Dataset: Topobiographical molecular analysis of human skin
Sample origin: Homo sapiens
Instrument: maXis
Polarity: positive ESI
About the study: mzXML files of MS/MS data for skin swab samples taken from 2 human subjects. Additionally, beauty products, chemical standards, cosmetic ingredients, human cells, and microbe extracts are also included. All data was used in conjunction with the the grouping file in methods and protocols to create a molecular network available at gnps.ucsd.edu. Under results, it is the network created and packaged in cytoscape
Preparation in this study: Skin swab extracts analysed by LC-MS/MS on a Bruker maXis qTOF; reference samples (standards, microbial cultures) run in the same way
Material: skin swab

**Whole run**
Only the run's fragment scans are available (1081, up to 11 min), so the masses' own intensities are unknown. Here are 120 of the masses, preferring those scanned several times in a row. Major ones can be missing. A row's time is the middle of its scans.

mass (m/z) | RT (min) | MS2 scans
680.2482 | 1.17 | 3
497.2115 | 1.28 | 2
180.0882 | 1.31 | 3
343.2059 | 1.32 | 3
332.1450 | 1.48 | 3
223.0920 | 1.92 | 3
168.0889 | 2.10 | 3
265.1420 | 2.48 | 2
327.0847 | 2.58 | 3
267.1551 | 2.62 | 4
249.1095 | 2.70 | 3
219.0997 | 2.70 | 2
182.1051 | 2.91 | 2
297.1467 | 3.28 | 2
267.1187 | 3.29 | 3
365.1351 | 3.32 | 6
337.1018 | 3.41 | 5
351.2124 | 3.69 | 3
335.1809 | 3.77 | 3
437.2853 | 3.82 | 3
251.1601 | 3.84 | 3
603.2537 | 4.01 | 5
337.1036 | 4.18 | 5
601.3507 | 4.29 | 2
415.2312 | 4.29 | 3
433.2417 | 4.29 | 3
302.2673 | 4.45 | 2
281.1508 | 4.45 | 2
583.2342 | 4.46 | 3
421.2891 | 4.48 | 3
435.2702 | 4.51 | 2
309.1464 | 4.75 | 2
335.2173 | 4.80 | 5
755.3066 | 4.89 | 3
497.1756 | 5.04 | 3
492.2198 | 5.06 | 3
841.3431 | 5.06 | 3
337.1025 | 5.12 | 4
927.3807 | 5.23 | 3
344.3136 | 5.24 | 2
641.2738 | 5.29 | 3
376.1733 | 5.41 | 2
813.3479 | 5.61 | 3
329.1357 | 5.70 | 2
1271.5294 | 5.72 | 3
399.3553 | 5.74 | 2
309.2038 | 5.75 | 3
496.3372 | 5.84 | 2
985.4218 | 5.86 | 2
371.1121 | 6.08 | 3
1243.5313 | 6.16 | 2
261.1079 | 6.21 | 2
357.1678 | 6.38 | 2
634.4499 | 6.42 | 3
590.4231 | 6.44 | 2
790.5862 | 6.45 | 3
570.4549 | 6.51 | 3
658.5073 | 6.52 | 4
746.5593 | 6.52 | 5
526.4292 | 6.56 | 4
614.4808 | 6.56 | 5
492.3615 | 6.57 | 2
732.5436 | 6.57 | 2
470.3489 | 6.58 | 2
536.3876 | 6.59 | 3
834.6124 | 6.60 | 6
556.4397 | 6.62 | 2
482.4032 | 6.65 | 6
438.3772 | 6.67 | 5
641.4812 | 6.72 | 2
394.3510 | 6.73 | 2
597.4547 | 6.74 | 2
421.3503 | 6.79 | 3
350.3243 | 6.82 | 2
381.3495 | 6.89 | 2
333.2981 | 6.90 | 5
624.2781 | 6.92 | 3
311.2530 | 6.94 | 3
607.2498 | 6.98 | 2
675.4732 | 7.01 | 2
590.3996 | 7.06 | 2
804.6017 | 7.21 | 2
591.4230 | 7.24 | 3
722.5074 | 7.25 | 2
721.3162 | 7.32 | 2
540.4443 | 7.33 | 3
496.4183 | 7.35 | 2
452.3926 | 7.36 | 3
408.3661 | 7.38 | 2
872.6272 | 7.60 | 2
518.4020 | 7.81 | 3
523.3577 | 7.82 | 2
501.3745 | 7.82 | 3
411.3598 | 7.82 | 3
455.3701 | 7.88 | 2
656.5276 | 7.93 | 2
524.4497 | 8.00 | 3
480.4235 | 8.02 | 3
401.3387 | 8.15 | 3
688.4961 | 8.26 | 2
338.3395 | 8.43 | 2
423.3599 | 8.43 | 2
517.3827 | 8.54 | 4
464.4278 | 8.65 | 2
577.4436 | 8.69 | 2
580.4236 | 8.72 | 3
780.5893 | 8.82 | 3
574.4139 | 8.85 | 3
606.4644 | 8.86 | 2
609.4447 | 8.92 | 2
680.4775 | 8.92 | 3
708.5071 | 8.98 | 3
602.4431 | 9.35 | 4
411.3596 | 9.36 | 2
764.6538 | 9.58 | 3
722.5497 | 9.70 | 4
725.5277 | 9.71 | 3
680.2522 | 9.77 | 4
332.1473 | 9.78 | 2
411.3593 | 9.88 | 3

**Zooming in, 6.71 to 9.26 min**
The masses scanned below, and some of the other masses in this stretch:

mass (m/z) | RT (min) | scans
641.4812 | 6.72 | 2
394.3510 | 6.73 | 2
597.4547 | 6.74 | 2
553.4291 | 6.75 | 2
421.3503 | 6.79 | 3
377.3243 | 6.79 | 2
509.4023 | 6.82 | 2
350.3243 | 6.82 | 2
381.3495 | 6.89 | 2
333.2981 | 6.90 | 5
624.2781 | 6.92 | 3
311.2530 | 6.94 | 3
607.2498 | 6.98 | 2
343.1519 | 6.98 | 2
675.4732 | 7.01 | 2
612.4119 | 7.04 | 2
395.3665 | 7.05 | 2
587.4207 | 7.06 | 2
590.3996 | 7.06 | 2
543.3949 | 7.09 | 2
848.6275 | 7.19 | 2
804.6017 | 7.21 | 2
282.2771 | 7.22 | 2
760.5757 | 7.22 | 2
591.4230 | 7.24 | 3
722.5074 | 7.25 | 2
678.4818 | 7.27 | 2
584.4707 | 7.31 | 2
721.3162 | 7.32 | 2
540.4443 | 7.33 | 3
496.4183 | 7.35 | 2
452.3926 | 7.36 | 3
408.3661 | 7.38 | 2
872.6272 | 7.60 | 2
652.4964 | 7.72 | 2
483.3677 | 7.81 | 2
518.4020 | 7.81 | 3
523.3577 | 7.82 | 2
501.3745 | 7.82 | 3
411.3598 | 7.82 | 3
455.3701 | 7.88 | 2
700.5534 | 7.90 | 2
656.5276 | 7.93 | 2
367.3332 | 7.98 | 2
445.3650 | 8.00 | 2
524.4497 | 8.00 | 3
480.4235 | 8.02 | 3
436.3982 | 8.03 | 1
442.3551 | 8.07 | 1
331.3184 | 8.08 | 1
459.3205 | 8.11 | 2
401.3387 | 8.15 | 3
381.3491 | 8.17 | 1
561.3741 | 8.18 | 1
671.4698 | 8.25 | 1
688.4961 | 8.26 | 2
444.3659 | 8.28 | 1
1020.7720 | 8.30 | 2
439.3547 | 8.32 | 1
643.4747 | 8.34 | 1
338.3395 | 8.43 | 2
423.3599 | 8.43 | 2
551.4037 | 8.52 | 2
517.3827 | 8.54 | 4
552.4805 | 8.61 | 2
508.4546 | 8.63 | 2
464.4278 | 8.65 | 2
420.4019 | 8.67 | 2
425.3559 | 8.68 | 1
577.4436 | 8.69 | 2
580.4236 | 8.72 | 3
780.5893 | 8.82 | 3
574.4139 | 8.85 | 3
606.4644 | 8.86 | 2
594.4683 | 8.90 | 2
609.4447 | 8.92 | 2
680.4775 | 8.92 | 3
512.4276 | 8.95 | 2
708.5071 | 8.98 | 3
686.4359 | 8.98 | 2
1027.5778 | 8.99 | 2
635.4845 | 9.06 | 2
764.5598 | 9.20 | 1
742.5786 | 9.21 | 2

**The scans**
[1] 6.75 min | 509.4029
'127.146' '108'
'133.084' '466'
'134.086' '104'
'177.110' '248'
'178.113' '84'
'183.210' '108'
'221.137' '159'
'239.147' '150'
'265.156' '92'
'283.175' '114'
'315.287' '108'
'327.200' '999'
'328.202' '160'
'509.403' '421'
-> C27H57O8+; most likely C27H56O8 as [M+H]+. No structure assigned. A better scan would help confirm this.
Structure candidates for C27H56O8 [M+H]+, most likely first:
  CCCCCCCCCCCCCOCCOCCOCCOCCOCCOCCOCCO 20%
  CC(C)CCCCCCCCCCOCCOCCOCCOCCOCCOCCOCCO 8%
  something else 72%
Annotated peaks:
  509.403: C27H57O8+ precursor
  327.200: C14H31O8+ (loss of C13H26)
  315.287: C19H39O3+ (loss of C8H18O5)
  283.175: C12H27O7+
  239.147: C10H23O6+
  183.210: C13H27+
  127.146: C9H19+

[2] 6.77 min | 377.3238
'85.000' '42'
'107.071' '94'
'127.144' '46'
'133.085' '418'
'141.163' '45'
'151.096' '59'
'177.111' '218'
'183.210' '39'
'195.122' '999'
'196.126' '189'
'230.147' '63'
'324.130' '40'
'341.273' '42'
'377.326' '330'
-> [M+H]+ of C21H44O5; a weak lead is 2-[2-[2-(2-tridecoxyethoxy)ethoxy]ethoxy]ethanol, CCCCCCCCCCCCCOCCOCCOCCOCCO or something close to it.
Annotated peaks:
  377.326: C21H45O5+ precursor
  195.122: C8H19O5+ (loss of C13H26)
  151.096: C6H15O4+
  141.163: C10H21+
  107.071: C4H11O3+

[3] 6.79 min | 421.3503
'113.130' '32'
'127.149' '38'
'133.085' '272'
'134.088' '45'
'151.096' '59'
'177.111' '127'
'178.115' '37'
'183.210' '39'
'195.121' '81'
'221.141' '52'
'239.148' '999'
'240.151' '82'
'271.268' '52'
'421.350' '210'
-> C23H49O6+; most likely C23H48O6 as [M+H]+. No structure assigned.
Structure candidates for C23H48O6 [M+H]+, most likely first:
  2-[2-[2-[2-(2-tridecoxyethoxy)ethoxy]ethoxy]ethoxy]ethanol, CCCCCCCCCCCCCOCCOCCOCCOCCOCCO 21%
  CC(C)CCCCCCCCCCOCCOCCOCCOCCOCCO 6%
  something else 73%
Annotated peaks:
  421.350: C23H49O6+ precursor
  239.148: C10H23O6+ (loss of C13H26)
  195.121: C8H19O5+
  151.096: C6H15O4+

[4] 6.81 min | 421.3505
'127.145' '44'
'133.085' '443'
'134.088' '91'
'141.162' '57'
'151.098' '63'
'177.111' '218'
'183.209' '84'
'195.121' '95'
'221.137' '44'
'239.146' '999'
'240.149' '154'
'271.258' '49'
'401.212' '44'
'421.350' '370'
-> C23H49O6+; most likely C23H48O6 as [M+H]+. No structure assigned.
Structure candidates for C23H48O6 [M+H]+, most likely first:
  2-[2-[2-[2-(2-tridecoxyethoxy)ethoxy]ethoxy]ethoxy]ethanol, CCCCCCCCCCCCCOCCOCCOCCOCCOCCO 21%
  CC(C)CCCCCCCCCCOCCOCCOCCOCCOCCO 6%
  something else 73%
Annotated peaks:
  421.350: C23H49O6+ precursor
  239.146: C10H23O6+ (loss of C13H26)
  195.121: C8H19O5+
  183.209: C13H27+
  141.162: C10H21+

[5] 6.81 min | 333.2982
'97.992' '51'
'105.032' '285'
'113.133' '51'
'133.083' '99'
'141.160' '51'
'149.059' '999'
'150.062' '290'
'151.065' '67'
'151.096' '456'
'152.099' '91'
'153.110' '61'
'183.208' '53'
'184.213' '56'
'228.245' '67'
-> C19H41O4+; most likely C19H40O4 as [M+H]+. No structure assigned.

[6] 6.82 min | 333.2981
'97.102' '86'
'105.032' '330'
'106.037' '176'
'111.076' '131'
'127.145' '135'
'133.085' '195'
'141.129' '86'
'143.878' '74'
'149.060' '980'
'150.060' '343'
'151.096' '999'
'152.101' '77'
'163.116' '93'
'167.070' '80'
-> Best ion formula, uncertain: C19H41O4+. A better scan would help confirm this.

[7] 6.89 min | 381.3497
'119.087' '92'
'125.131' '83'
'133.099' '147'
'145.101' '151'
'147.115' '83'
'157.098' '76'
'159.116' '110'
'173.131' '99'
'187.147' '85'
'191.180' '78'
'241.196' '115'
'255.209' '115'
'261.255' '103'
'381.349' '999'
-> Best ion formula, uncertain: C28H45+. A better scan would help confirm this.
Annotated peaks:
  381.349: C28H45+ precursor
  261.255: C19H33+ (loss of C9H12)
  255.209: C19H27+ (loss of C9H18)
  241.196: C18H25+ (loss of C10H20)
  191.180: C14H23+ (loss of C14H22)
  187.147: C14H19+ (loss of C14H26)
  173.131: C13H17+
  159.116: C12H15+
  147.115: C11H15+
  145.101: C11H13+
  133.099: C10H13+
  125.131: C9H17+

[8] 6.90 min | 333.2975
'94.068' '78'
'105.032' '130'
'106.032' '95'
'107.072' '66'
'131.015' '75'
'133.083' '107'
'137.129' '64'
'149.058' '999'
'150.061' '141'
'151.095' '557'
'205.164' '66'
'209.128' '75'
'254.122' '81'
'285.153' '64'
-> Best ion formula, uncertain: C19H41O4+. A better scan would help confirm this.

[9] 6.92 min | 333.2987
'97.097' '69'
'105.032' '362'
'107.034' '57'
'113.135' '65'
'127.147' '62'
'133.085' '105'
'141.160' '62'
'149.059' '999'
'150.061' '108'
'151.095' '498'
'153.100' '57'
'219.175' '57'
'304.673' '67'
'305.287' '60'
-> C19H41O4+; most likely C19H40O4 as [M+H]+. No structure assigned.

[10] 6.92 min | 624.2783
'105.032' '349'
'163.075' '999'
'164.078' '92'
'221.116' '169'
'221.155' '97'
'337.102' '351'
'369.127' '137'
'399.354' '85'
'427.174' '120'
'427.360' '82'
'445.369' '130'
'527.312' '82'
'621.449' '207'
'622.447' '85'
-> C34H42NO10+; most likely C34H38O10 as [M+NH4]+. No structure assigned. A better scan would help confirm this.
Annotated peaks:
  427.174: C24H27O7+ (loss of C10H15NO3)
  369.127: C21H21O6+
  221.155: C14H21O2+
  221.116: C13H17O3+
  163.075: C10H11O2+
  105.032: C7H5O+

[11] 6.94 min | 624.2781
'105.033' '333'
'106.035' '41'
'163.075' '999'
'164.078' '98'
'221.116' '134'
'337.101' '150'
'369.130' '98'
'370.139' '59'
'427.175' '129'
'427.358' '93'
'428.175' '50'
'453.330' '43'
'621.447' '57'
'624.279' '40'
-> C34H42NO10+; most likely C34H38O10 as [M+NH4]+. No structure assigned. Class: Benzene and substituted derivatives. A better scan would help confirm this.
Annotated peaks:
  624.279: C34H42NO10+ precursor
  427.175: C24H27O7+ (loss of C10H15NO3)
  369.130: C21H21O6+
  221.116: C13H17O3+
  163.075: C10H11O2+
  105.033: C7H5O+

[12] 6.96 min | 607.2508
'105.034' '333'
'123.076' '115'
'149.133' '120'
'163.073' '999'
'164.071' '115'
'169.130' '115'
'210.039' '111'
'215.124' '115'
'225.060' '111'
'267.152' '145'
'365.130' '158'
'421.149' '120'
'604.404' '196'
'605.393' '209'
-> Comes out with scan 10, and the two masses fit one molecule, C34H38O10, as [M+NH4]+ there and [M+H]+ here. That would make the ion C34H39O10+.
Annotated peaks:
  421.149: C21H25O9+ (loss of C13H14O)
  225.060: C7H13O8+
  163.073: C10H11O2+
  149.133: C11H17+
  105.034: C7H5O+

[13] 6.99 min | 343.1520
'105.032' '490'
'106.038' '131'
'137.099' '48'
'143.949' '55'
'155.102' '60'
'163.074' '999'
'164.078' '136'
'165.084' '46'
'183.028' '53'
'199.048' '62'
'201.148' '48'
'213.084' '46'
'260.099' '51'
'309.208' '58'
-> [M+H]+ of C20H22O5; a weak lead is Di(propylene glycol) dibenzoate, CC(COCC(C)OC(=O)c1ccccc1)OC(=O)c1ccccc1 or something close to it. A better scan would help confirm this.
Structure candidates for C20H22O5 [M+H]+, most likely first:
  Di(propylene glycol) dibenzoate, CC(COCC(C)OC(=O)c1ccccc1)OC(=O)c1ccccc1 31%
  2-(2-benzoyloxypropoxy)propyl benzoate, CC(COC(=O)c1ccccc1)OCC(C)OC(=O)c1ccccc1 12%
  3-(3-benzoyloxypropoxy)propyl benzoate, O=C(OCCCOCCCOC(=O)c1ccccc1)c1ccccc1 7%
  something else 50%
Annotated peaks:
  183.028: C8H7O5+ (loss of C12H16)
  163.074: C10H11O2+ (loss of C10H12O3)
  105.032: C7H5O+

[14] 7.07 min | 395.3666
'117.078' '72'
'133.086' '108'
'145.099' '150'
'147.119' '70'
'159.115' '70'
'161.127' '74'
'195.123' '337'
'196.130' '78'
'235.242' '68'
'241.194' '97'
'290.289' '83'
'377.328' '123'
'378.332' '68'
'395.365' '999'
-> Best ion formula, uncertain: C29H47+. A better scan would help confirm this.

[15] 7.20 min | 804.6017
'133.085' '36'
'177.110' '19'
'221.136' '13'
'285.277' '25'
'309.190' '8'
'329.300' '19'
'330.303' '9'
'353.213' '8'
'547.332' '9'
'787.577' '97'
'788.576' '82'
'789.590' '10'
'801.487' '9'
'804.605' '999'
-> Composition C40H86NO14+; not identified further. Class: Organooxygen compounds.
Annotated peaks:
  804.605: C40H86NO14+ precursor
  788.576: C39H82NO14+ (loss of CH4)
  787.577: C40H83O14+ (loss of NH3)
  547.332: C24H51O13+
  329.300: C20H41O3+
  309.190: C14H29O7+
  285.277: C18H37O2+
  221.136: C10H21O5+
  177.110: C8H17O4+
  133.085: C6H13O3+

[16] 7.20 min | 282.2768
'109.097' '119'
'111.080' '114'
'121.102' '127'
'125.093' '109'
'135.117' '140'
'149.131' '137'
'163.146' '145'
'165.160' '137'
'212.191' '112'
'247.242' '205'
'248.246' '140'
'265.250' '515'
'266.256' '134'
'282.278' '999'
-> Composition C18H36NO+; not identified further.
Annotated peaks:
  282.278: C18H36NO+ precursor
  265.250: C18H33O+ (loss of NH3)
  247.242: C18H31+ (loss of H2O + NH3)
  149.131: C11H17+
  135.117: C10H15+
  121.102: C9H13+
  111.080: C7H11O+ (loss of C11H25N)

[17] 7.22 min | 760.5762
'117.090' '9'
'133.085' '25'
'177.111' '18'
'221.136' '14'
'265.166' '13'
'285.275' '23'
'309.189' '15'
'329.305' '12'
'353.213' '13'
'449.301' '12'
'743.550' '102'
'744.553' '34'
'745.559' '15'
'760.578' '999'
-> [M+NH4]+ of C38H78O13; a weak lead is CCCCCCCCCCCCCCOCCOCCOCCOCCOCCOCCOCCOCCOCCOCCOCCOCCO or something close to it.
Annotated peaks:
  760.578: C38H82NO13+ precursor
  743.550: C38H79O13+ (loss of NH3)
  329.305: C20H41O3+
  309.189: C14H29O7+
  285.275: C18H37O2+
  221.136: C10H21O5+
  177.111: C8H17O4+
  133.085: C6H13O3+
  117.090: C6H13O2+

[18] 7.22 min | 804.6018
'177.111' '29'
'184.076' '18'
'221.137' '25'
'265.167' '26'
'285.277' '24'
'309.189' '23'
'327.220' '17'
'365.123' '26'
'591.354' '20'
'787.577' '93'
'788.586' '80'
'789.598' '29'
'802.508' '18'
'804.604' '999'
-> Composition C40H86NO14+; not identified further. A better scan would help confirm this.
Annotated peaks:
  804.604: C40H86NO14+ precursor
  787.577: C40H83O14+ (loss of NH3)
  591.354: C26H55O14+
  309.189: C14H29O7+
  285.277: C18H37O2+
  221.137: C10H21O5+
  184.076: C12H10NO+
  177.111: C8H17O4+

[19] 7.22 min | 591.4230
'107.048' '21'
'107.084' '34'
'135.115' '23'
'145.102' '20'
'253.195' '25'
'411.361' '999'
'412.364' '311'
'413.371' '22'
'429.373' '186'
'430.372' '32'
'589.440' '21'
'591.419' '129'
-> [M+H]+ of C35H58O7; a weak lead is CCC(CCC(C)C1CCC2C3C(=O)C=C4CC(OC5OC(CO)C(O)C(O)C5O)CCC4(C)C3CCC12C)C(C)C or something close to it. Class: Steroids and steroid derivatives.
Annotated peaks:
  591.419: C35H59O7+ precursor
  429.373: C29H49O2+ (loss of C6H10O5)
  411.361: C29H47O+ (loss of C6H12O6)

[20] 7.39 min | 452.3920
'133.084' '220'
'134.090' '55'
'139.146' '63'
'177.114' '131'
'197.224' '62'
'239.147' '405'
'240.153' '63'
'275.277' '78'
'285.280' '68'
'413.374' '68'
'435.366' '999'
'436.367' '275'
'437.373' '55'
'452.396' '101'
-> C24H54NO6+; most likely C24H50O6 as [M+NH4]+. No structure assigned.
Structure candidates for C24H50O6 [M+NH4]+, most likely first:
  CCCCCCCCCCCCCCOCCOCCOCCOCCOCCO 52%
  something else 48%
Annotated peaks:
  452.396: C24H54NO6+ precursor
  435.366: C24H51O6+ (loss of NH3)
  239.147: C10H23O6+
  197.224: C14H29+
  139.146: C10H19+

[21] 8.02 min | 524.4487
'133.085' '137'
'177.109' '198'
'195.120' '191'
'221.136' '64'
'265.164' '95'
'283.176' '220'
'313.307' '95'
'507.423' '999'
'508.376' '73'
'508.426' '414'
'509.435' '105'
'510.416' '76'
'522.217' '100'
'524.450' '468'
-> C28H62NO7+; most likely C28H58O7 as [M+NH4]+. No structure assigned. A better scan would help confirm this.
Structure candidates for C28H58O7 [M+NH4]+, most likely first:
  CCCCCCCCCCCCCCCCOCCOCCOCCOCCOCCOCCO 23%
  something else 77%
Annotated peaks:
  524.450: C28H62NO7+ precursor
  507.423: C28H59O7+ (loss of NH3)
  265.164: C12H25O6+
  195.120: C8H19O5+

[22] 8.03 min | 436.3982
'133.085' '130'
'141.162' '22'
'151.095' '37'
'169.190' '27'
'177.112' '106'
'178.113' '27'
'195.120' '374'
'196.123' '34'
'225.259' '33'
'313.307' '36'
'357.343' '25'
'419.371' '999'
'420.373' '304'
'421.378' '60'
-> [M+NH4]+ of C24H50O5; a weak lead is 2-[2-[2-(2-hexadecoxyethoxy)ethoxy]ethoxy]ethanol, CCCCCCCCCCCCCCCCOCCOCCOCCOCCO or something close to it.
Annotated peaks:
  419.371: C24H51O5+ (loss of NH3)
  195.120: C8H19O5+

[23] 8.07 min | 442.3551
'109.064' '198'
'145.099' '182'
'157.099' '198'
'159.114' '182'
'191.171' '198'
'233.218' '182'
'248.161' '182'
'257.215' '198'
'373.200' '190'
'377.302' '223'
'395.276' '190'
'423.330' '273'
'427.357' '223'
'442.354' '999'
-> Best ion formula, uncertain: C25H48NO5+.

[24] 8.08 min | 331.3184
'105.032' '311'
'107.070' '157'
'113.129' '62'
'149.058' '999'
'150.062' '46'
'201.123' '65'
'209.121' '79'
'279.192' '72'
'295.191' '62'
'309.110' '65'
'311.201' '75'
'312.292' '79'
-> Best ion formula, uncertain: C20H43O3+. A better scan would help confirm this. Some main peaks are unassigned, so the spectrum may be mixed.

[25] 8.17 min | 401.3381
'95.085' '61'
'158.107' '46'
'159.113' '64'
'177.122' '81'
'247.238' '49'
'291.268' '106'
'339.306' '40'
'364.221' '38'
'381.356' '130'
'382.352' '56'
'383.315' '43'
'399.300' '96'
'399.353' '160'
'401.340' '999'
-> Composition C27H45O2+; not identified further. A better scan would help confirm this.

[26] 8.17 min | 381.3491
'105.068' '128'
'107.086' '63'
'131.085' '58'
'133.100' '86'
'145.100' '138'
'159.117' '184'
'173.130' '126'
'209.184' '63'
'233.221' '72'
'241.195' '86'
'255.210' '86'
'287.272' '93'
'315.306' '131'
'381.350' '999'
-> Best ion formula, uncertain: C28H45+. A better scan would help confirm this.
Structure candidates for C28H44 [M+H]+, most likely first:
  C=C(CCC(C)C1CCC2C3CC=C4C=CCCC4(C)C3CCC12C)C(C)C 10%
  CC(C)C(C)CCC(C)C1CCC2C3C=CC4=CC=CCC4(C)C3CCC12C 4%
  CC(C)CCCC(C)C1CCC2C3=CC=C4C=CCCC4(C)C3(C)CCC21C 3%
  something else 83%
Annotated peaks:
  381.350: C28H45+ precursor
  315.306: C23H39+ (loss of C5H6)
  287.272: C21H35+ (loss of C7H10)
  255.210: C19H27+ (loss of C9H18)
  241.195: C18H25+ (loss of C10H20)
  173.130: C13H17+
  159.117: C12H15+
  145.100: C11H13+
  133.100: C10H13+
  131.085: C10H11+
  107.086: C8H11+
  105.068: C8H9+

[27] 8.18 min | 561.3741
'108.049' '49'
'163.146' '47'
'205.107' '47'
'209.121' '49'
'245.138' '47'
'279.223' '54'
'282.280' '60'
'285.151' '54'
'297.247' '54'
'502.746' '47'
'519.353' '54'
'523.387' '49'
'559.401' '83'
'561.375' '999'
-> Best ion formula, uncertain: C31H54NaO7+. This ion alone may not settle the call.

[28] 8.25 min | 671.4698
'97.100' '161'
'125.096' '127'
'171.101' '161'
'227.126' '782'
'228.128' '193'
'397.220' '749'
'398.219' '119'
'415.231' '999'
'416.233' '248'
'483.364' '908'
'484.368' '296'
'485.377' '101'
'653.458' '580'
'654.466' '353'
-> Best ion formula, uncertain: C37H67O10+.
Annotated peaks:
  653.458: C37H65O9+ (loss of H2O)
  485.377: C28H53O6+ (loss of C9H14O4)
  483.364: C28H51O6+ (loss of C9H16O4)
  415.231: C21H35O8+
  397.220: C21H33O7+
  227.126: C12H19O4+
  171.101: C9H15O3+
  125.096: C8H13O+
  97.100: C7H13+

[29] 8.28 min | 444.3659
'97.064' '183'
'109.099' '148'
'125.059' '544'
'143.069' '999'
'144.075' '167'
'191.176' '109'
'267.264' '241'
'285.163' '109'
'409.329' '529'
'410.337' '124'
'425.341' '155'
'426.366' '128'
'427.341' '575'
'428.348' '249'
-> C25H50NO5+; most likely C25H46O5 as [M+NH4]+. No structure assigned. Class: Fatty Acyls.
Annotated peaks:
  427.341: C25H47O5+ (loss of NH3)
  409.329: C25H45O4+ (loss of H2O + NH3)
  267.264: C18H35O+ (loss of C7H15NO4)
  143.069: C7H11O3+
  125.059: C7H9O2+
  109.099: C8H13+
  97.064: C6H9O+

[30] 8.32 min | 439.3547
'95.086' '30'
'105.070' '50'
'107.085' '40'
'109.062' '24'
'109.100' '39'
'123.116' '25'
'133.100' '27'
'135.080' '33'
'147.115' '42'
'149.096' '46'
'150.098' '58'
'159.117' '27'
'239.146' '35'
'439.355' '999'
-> Best ion formula, uncertain: C30H47O2+.
Annotated peaks:
  439.355: C30H47O2+ precursor
  159.117: C12H15+
  149.096: C10H13O+
  147.115: C11H15+
  135.080: C9H11O+
  133.100: C10H13+
  123.116: C9H15+
  109.100: C8H13+
  107.085: C8H11+
  105.070: C8H9+
  95.086: C7H11+

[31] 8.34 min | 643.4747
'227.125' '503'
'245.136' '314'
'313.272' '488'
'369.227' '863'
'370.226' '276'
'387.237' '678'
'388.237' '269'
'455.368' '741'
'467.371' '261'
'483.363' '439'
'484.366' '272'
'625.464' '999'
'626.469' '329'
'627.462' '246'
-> Best ion formula, uncertain: C36H67O9+.
Annotated peaks:
  625.464: C36H65O8+ (loss of H2O)
  483.363: C28H51O6+ (loss of C8H16O3)
  467.371: C28H51O5+ (loss of C8H16O4)
  455.368: C27H51O5+ (loss of C9H16O4)
  387.237: C20H35O7+
  369.227: C20H33O6+
  313.272: C19H37O3+
  245.136: C12H21O5+
  227.125: C12H19O4+

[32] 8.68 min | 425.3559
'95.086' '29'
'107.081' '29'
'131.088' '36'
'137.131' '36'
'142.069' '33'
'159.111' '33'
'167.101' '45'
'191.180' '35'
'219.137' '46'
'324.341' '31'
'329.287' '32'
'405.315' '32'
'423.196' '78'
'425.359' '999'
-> Best ion formula, uncertain: C24H50NaO4+. This ion alone may not settle the call.

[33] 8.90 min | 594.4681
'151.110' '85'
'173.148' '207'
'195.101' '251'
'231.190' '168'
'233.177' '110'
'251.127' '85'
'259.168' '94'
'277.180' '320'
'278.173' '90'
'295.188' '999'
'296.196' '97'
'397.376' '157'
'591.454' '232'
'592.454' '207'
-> Best ion formula, uncertain: C35H64NO6+. A better scan would help confirm this.
Annotated peaks:
  397.376: C29H49+ (loss of C6H15NO6)
  295.188: C17H27O4+
  278.173: C16H24NO3+
  277.180: C17H25O3+
  259.168: C17H23O2+
  251.127: C14H19O4+
  195.101: C11H15O3+
  151.110: C10H15O+

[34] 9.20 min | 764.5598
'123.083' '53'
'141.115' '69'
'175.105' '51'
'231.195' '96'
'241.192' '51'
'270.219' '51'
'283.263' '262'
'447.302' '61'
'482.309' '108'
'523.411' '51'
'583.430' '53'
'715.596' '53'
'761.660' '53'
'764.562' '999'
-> A weak lead: HexCer 36:2;O3, C42H79NO9, [M+Na]+. This ion alone may not settle the call.
Annotated peaks:
  764.562: C42H79NNaO9+ precursor
  523.411: C28H59O8+
  447.302: C25H44NaO5+
  283.263: C18H35O2+
  231.195: C13H27O3+

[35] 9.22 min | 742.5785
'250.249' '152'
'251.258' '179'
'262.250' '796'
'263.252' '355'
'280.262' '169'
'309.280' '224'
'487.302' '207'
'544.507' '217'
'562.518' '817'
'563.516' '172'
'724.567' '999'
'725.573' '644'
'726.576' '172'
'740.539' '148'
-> Appears at about the same time as scan 34, and together they fit one molecule, C42H79NO9, as [M+Na]+ there and [M+H]+ here. The ion is then C42H80NO9+.
Annotated peaks:
  724.567: C42H78NO8+ (loss of H2O)
  563.516: C40H67O+
  562.518: C36H68NO3+ (loss of C6H12O6)
  544.507: C36H66NO2+ (loss of C6H14O7)
  309.280: C20H37O2+
  280.262: C18H34NO+
  262.250: C18H32N+
  250.249: C17H32N+

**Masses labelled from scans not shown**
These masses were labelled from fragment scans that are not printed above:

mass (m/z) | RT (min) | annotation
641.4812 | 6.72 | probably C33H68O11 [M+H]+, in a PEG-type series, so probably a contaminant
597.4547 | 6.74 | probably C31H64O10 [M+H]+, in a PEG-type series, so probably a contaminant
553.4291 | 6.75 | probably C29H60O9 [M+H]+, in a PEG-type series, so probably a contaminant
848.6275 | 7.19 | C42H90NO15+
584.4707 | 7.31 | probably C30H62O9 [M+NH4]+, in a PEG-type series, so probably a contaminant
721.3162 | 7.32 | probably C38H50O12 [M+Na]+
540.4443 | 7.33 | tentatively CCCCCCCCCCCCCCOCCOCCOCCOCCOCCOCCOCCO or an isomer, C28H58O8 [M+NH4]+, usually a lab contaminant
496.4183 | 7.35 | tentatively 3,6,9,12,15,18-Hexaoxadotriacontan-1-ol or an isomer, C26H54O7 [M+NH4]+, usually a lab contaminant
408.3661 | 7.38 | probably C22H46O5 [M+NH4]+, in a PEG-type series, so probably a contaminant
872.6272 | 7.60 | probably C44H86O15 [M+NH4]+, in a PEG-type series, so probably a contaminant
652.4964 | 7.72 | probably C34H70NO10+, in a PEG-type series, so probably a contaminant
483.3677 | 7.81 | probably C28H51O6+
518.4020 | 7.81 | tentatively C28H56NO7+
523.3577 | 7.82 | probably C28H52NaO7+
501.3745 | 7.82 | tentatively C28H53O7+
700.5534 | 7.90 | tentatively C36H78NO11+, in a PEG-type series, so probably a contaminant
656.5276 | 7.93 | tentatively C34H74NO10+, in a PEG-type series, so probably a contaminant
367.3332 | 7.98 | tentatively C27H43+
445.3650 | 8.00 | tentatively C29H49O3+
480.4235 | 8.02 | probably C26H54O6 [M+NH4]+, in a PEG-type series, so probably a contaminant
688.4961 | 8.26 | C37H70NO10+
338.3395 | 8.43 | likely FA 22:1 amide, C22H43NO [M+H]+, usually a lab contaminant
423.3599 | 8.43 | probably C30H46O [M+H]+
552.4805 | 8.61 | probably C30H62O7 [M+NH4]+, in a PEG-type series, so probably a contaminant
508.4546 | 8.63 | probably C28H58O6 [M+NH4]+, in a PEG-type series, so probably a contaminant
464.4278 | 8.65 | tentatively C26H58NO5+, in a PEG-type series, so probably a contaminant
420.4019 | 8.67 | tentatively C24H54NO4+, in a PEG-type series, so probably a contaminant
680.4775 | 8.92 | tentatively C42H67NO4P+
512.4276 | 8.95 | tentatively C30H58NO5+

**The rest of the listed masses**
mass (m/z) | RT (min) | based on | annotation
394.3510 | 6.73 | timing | probably [M+NH4]+ of the molecule that gives 377.3243 (C21H44O5), usually a lab contaminant
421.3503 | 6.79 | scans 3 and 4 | probably C23H48O6 [M+H]+, in a PEG-type series, so probably a contaminant
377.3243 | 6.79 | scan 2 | tentatively 2-[2-[2-(2-tridecoxyethoxy)ethoxy]ethoxy]ethanol or an isomer, C21H44O5 [M+H]+, usually a lab contaminant
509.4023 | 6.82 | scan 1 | probably C27H56O8 [M+H]+, in a PEG-type series, so probably a contaminant
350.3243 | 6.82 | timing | probably [M+NH4]+ of the molecule that gives 333.2981 (C19H40O4), in a PEG-type series, so probably a contaminant
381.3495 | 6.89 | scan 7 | tentatively C28H45+
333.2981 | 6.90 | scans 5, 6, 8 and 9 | probably C19H40O4 [M+H]+, in a PEG-type series, so probably a contaminant
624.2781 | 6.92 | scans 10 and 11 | probably C34H38O10 [M+NH4]+
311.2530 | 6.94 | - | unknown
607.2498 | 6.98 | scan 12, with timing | probably [M+H]+ of the molecule that gives 624.2781 (C34H38O10)
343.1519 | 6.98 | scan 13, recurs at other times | tentatively Di(propylene glycol) dibenzoate or an isomer, C20H22O5 [M+H]+, usually a lab contaminant (perhaps background, or a peak's tail)
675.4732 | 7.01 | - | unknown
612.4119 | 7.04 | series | probably an ethoxylated polymer, in a series 44.026 Da apart in neutral mass
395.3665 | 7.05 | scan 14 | tentatively C29H47+
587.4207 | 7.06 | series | probably an ethoxylated polymer, in a series 44.026 Da apart in neutral mass
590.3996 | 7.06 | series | probably an ethoxylated polymer, in a series 44.026 Da apart in neutral mass
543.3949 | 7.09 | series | probably an ethoxylated polymer, in a series 44.026 Da apart in neutral mass
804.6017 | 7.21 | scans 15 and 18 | C40H86NO14+
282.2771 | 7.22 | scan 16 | C18H36NO+
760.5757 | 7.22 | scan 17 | tentatively CCCCCCCCCCCCCCOCCOCCOCCOCCOCCOCCOCCOCCOCCOCCOCCOCCO or an isomer, C38H78O13 [M+NH4]+, usually a lab contaminant
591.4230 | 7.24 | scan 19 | tentatively CCC(CCC(C)C1CCC2C3C(=O)C=C4CC(OC5OC(CO)C(O)C(O)C5O)CCC4(C)C3CCC12C)C(C)C or an isomer, C35H58O7 [M+H]+
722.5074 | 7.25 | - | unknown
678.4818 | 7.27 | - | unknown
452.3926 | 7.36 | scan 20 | probably C24H50O6 [M+NH4]+, in a PEG-type series, so probably a contaminant
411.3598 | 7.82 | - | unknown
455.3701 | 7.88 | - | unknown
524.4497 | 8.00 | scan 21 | probably C28H58O7 [M+NH4]+, in a PEG-type series, so probably a contaminant
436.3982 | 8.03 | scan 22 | tentatively 2-[2-[2-(2-hexadecoxyethoxy)ethoxy]ethoxy]ethanol or an isomer, C24H50O5 [M+NH4]+, usually a lab contaminant
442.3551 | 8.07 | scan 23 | tentatively C25H48NO5+
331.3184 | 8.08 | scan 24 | tentatively C20H43O3+ (the spectrum may be mixed)
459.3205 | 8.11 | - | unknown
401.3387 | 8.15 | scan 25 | probably C27H45O2+
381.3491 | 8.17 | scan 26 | tentatively C28H45+
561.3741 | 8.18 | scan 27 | tentatively C31H54NaO7+
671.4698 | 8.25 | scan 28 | tentatively C37H67O10+
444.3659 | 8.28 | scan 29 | probably C25H46O5 [M+NH4]+
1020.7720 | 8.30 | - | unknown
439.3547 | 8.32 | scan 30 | tentatively C30H47O2+
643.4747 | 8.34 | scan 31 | tentatively C36H67O9+
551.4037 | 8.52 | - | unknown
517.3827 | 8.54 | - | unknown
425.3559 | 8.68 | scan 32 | tentatively C24H50NaO4+
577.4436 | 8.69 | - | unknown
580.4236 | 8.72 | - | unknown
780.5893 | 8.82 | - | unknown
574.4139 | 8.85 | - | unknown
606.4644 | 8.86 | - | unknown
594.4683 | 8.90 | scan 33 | tentatively C35H64NO6+
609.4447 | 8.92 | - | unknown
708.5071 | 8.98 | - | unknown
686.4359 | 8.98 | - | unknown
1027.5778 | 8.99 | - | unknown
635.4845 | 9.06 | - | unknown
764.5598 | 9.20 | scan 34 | tentatively HexCer 36:2;O3, C42H79NO9 [M+Na]+
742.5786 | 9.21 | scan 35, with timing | probably [M+H]+ of the molecule that gives 764.5598 (tentatively HexCer 36:2;O3)

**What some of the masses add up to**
- At 6.79 min, 2 masses probably come from one molecule, tentatively 2-[2-[2-(2-tridecoxyethoxy)ethoxy]ethoxy]ethanol or an isomer (C21H44O5), usually a lab contaminant: 377.3243 [M+H]+ and 394.3510 [M+NH4]+.
- At 6.90 min, 2 masses probably come from one molecule, C19H40O4, in a PEG-type series, so probably a contaminant: 333.2981 [M+H]+ and 350.3243 [M+NH4]+.
- At 6.92 min, 2 masses probably come from one molecule, C34H38O10: 624.2781 [M+NH4]+ and 607.2498 [M+H]+.
- At 9.20 min, 2 masses probably come from one molecule, tentatively HexCer 36:2;O3 (C42H79NO9): 764.5598 [M+Na]+ and 742.5786 [M+H]+.